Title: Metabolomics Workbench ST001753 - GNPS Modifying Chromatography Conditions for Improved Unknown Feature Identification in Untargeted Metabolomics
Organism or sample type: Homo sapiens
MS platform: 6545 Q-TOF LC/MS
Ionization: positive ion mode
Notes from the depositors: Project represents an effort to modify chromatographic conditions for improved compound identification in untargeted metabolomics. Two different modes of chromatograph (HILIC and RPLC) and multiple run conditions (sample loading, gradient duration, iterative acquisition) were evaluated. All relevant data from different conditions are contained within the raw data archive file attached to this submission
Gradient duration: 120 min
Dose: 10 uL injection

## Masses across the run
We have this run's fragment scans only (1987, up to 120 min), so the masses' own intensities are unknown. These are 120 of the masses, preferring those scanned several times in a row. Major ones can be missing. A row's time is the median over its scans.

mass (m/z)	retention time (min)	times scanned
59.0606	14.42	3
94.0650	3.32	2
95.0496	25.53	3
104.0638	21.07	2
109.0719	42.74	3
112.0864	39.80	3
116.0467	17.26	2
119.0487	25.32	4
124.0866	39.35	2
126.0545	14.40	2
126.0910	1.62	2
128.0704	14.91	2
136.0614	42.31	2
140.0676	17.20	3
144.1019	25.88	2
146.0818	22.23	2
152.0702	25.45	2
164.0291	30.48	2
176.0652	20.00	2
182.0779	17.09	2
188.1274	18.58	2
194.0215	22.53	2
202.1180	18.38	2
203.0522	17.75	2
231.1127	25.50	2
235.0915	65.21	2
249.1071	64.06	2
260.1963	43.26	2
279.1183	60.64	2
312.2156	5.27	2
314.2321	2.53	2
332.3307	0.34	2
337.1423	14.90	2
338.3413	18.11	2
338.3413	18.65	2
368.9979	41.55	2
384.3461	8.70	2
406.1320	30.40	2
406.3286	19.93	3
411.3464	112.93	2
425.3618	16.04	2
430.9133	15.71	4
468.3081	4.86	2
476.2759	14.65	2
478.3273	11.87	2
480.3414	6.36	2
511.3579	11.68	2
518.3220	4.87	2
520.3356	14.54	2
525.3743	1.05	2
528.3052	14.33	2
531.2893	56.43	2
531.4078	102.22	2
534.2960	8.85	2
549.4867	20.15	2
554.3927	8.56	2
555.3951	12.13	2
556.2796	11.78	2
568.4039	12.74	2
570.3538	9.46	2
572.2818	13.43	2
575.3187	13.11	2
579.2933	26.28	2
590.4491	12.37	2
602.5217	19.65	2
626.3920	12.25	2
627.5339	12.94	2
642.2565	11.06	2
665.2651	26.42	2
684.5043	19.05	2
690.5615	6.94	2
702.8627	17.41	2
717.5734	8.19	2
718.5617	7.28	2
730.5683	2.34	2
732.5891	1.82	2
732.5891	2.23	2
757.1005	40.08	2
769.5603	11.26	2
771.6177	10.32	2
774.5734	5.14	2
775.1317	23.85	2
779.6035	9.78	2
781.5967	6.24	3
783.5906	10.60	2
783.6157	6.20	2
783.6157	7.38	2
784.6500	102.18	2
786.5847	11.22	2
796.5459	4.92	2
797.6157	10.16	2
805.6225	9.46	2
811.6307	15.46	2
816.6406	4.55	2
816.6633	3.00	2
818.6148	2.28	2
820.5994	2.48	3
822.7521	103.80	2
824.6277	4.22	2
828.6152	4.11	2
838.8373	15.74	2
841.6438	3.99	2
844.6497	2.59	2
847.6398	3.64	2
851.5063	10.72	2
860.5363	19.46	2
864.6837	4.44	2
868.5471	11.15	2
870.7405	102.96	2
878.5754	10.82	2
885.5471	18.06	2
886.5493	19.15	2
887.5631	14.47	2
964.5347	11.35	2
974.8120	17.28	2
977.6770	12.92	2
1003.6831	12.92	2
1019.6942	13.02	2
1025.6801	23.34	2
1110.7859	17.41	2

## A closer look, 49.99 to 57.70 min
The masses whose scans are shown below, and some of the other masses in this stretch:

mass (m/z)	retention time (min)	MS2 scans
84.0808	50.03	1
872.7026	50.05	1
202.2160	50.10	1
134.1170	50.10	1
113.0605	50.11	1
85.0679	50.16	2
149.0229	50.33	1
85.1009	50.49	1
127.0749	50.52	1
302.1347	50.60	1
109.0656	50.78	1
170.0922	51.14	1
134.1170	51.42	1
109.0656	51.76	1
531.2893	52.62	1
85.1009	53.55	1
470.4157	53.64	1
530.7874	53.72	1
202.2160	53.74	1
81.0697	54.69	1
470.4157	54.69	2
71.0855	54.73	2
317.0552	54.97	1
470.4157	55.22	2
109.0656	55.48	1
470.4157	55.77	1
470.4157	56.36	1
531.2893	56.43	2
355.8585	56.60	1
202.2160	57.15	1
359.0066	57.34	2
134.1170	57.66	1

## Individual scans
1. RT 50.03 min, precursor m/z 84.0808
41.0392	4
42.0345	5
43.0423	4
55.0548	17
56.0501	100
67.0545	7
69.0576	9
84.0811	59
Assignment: Ion formula C5H10N+; adduct and structure open.
Annotated peaks:
  41.0392: C3H5+
  42.0345: C2H4N+
  55.0548: C4H7+
  56.0501: C3H6N+
  67.0545: C5H7+
  84.0811: precursor

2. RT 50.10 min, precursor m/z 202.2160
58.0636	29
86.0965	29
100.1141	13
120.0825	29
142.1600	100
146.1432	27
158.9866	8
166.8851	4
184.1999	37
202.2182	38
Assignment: Likely formula C12H27NO ([M+H]+, ion C12H28NO+).

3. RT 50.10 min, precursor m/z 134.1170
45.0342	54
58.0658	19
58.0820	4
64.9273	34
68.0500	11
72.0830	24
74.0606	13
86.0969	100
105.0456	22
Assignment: Likely formula C6H15NO2 ([M+H]+, ion C6H16NO2+).
Annotated peaks:
  45.0342: C2H5O+
  58.0658: C3H8N+
  68.0500: C4H6N+
  74.0606: C3H8NO+
  86.0969: C5H12N+

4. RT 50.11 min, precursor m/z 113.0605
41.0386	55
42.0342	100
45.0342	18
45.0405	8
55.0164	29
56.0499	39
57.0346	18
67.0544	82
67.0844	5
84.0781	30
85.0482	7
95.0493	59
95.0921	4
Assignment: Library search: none. No confident formula. Losses from the precursor: H2O to 95.0493, CH2O2 to 67.0544. Small ions: 67.0544 C5H7+, 56.0499 C3H6N+, 45.0342 C2H5O+, 42.0342 C2H4N+, 41.0386 C3H5+.

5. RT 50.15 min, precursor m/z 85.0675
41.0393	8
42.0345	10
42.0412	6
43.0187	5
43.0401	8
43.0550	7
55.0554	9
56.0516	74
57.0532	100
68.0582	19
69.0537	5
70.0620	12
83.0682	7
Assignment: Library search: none. No confident formula. Small ions: 43.0550 C3H7+, 41.0393 C3H5+.

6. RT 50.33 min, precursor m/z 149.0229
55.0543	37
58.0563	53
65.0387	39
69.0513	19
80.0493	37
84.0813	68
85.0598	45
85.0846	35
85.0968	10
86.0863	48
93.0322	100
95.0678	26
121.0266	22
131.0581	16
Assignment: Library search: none. No confident formula. Small ions: 65.0387 C5H5+.

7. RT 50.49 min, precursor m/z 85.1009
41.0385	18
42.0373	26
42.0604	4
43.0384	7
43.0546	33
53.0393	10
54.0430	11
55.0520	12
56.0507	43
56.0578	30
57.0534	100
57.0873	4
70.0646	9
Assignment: Ion formula C6H13+; adduct and structure open. Some main peaks are unassigned, so the spectrum may be mixed.

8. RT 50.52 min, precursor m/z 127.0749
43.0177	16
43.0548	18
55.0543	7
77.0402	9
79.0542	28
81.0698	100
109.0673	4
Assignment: Likely formula C7H10O2 ([M+H]+, ion C7H11O2+).
Annotated peaks:
  43.0177: C2H3O+
  43.0548: C3H7+
  55.0543: C4H7+
  79.0542: C6H7+
  81.0698: C6H9+

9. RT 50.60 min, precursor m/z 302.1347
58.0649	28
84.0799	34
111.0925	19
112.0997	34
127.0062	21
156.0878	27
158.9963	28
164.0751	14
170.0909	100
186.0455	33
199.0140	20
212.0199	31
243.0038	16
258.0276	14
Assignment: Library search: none. No confident formula. Small ions: 111.0925 C6H11N2+, 84.0799 C5H10N+, 58.0649 C3H8N+.

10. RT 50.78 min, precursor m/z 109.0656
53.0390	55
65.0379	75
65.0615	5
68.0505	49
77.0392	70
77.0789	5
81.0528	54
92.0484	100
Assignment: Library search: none. No confident formula. Losses from the precursor: CH4O to 77.0392. Small ions: 77.0392 C6H5+, 68.0505 C4H6N+, 65.0379 C5H5+, 53.0390 C4H5+.

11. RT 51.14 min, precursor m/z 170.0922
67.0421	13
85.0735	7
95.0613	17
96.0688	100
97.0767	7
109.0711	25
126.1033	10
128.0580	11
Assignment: Level 3: C7H11N3O2 | [M+H]+ | 3-methylhistidine or isomer | Cn1cncc1CC(N)C(=O)O The spectrum does not separate it from 1-Methyl-L-histidine (Cn1cnc(CC(N)C(=O)O)c1).
Annotated peaks:
  95.0613: C5H7N2+
  97.0767: C5H9N2+
  126.1033: C6H12N3+

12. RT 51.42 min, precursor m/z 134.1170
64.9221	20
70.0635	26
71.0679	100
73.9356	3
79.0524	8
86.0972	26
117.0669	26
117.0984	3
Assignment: Likely formula C6H15NO2 ([M+H]+, ion C6H16NO2+). Some main peaks are unassigned, so the spectrum may be mixed.

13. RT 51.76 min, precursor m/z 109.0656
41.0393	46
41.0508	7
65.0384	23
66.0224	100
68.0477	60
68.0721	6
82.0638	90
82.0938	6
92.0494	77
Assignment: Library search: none. No confident formula. Small ions: 65.0384 C5H5+, 41.0393 C3H5+.

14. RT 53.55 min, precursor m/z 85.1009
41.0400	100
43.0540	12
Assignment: Ion formula C6H13+; adduct and structure open. A better scan would help confirm this.

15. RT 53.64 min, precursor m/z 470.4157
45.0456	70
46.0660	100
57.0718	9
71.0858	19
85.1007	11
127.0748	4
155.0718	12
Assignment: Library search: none. No confident formula. Small ions: 85.1007 C6H13+, 71.0858 C5H11+, 46.0660 C2H8N+.

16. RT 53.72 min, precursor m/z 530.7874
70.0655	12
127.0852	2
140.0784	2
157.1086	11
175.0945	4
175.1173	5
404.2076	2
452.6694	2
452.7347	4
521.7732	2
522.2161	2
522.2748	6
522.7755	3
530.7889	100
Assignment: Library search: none. No confident formula. Small ions: 70.0655 C4H8N+.

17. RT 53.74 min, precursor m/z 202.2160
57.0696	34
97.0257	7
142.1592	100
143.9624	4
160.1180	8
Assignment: Ion formula C12H28NO+; adduct and structure open.
Annotated peaks:
  57.0696: C4H9+
  142.1592: C9H20N+

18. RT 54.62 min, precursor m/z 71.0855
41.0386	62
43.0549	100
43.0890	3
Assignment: Ion formula C5H11+; adduct and structure open.
Annotated peaks:
  41.0386: C3H5+
  43.0549: C3H7+

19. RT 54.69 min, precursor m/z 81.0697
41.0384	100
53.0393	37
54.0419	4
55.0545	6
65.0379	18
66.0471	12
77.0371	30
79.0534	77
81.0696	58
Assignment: Tentative composition C6H9+.
Annotated peaks:
  41.0384: C3H5+
  53.0393: C4H5+
  55.0545: C4H7+
  65.0379: C5H5+
  81.0696: precursor

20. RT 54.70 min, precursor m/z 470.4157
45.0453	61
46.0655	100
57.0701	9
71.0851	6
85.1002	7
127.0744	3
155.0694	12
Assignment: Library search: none. No confident formula. Small ions: 85.1002 C6H13+, 71.0851 C5H11+, 57.0701 C4H9+, 46.0655 C2H8N+.

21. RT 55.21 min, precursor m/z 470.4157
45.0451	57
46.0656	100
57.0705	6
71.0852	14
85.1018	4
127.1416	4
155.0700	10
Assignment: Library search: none. No confident formula. Small ions: 71.0852 C5H11+, 57.0705 C4H9+, 46.0656 C2H8N+.

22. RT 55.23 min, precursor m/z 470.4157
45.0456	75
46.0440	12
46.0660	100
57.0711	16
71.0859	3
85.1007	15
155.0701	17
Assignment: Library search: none. No confident formula. Small ions: 85.1007 C6H13+, 46.0660 C2H8N+.

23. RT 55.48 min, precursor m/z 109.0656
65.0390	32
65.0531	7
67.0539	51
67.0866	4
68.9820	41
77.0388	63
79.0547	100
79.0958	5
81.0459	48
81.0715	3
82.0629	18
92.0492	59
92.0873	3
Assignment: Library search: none. No confident formula. Losses from the precursor: CH2O to 79.0547, CH4O to 77.0388. Small ions: 79.0547 C6H7+, 77.0388 C6H5+, 67.0539 C5H7+, 65.0390 C5H5+.

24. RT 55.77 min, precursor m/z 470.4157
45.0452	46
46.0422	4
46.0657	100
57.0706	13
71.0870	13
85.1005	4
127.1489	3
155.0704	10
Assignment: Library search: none. No confident formula. Small ions: 57.0706 C4H9+, 46.0657 C2H8N+.

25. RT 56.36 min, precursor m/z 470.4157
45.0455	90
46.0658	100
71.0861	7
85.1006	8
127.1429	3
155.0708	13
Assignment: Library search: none. No confident formula. Small ions: 155.0708 C8H11O3+, 85.1006 C6H13+, 71.0861 C5H11+, 46.0658 C2H8N+.

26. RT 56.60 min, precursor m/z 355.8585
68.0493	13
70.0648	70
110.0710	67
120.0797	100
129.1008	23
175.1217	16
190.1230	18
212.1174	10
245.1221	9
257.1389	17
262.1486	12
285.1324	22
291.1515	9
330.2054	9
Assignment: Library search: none. No confident formula. Small ions: 70.0648 C4H8N+, 68.0493 C4H6N+.

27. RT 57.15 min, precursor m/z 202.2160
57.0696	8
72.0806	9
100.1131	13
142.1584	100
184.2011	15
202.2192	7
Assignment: Likely formula C12H27NO ([M+H]+, ion C12H28NO+). Class: Organonitrogen compounds.
Annotated peaks:
  57.0696: C4H9+
  72.0806: C4H10N+
  100.1131: C6H14N+
  142.1584: C9H20N+
Ranked candidates for C12H27NO [M+H]+:
  4-(dibutylamino)butan-2-ol, CCCCN(CCCC)CCC(C)O (in silico): 0.14
  something else: 0.86

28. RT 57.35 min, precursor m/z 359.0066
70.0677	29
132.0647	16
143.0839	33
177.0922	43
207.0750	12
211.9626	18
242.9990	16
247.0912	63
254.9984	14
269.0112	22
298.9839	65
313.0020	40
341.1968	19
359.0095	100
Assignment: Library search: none. No confident formula. Losses from the precursor: CH2O2 to 313.0020. Small ions: 132.0647 C5H10NO3+.

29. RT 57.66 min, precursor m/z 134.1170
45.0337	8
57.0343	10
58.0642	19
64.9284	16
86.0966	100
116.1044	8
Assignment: Ion formula C6H16NO2+; adduct and structure open.
Annotated peaks:
  45.0337: C2H5O+
  57.0343: C3H5O+
  58.0642: C3H8N+
  86.0966: C5H12N+

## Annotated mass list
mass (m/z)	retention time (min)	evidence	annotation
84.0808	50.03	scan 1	C5H10N+
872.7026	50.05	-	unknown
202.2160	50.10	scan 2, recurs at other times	probably C12H27NO [M+H]+ (perhaps background, or a peak's tail)
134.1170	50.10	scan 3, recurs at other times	probably C6H15NO2 [M+H]+ (perhaps background, or a peak's tail)
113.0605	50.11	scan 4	unknown
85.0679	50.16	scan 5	unknown
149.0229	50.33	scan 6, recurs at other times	unknown (perhaps background, or a peak's tail)
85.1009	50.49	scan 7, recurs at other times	probably C6H13+ (the spectrum may be mixed) (perhaps background, or a peak's tail)
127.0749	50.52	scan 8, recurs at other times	probably C7H10O2 [M+H]+ (perhaps background, or a peak's tail)
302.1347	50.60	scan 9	unknown
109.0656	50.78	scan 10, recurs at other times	unknown (perhaps background, or a peak's tail)
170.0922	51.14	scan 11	tentatively 3-methylhistidine or an isomer, C7H11N3O2 [M+H]+
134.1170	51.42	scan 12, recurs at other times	probably C6H15NO2 [M+H]+ (the spectrum may be mixed) (perhaps background, or a peak's tail)
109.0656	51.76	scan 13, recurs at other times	unknown (perhaps background, or a peak's tail)
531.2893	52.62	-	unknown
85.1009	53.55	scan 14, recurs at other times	probably C6H13+ (perhaps background, or a peak's tail)
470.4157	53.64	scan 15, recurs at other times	unknown (perhaps background, or a peak's tail)
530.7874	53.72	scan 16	unknown
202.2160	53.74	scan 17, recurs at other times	C12H28NO+ (perhaps background, or a peak's tail)
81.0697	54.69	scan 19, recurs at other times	tentatively C6H9+ (perhaps background, or a peak's tail)
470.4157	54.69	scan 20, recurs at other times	unknown (perhaps background, or a peak's tail)
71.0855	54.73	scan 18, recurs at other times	C5H11+ (perhaps background, or a peak's tail)
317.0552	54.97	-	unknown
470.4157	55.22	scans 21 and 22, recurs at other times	unknown (perhaps background, or a peak's tail)
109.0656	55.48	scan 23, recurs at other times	unknown (perhaps background, or a peak's tail)
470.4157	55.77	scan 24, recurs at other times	unknown (perhaps background, or a peak's tail)
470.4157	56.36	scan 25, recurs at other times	unknown (perhaps background, or a peak's tail)
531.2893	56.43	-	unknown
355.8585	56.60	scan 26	unknown
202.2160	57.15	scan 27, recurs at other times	probably C12H27NO [M+H]+ (perhaps background, or a peak's tail)
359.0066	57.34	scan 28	unknown
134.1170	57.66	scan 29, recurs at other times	C6H16NO2+ (perhaps background, or a peak's tail)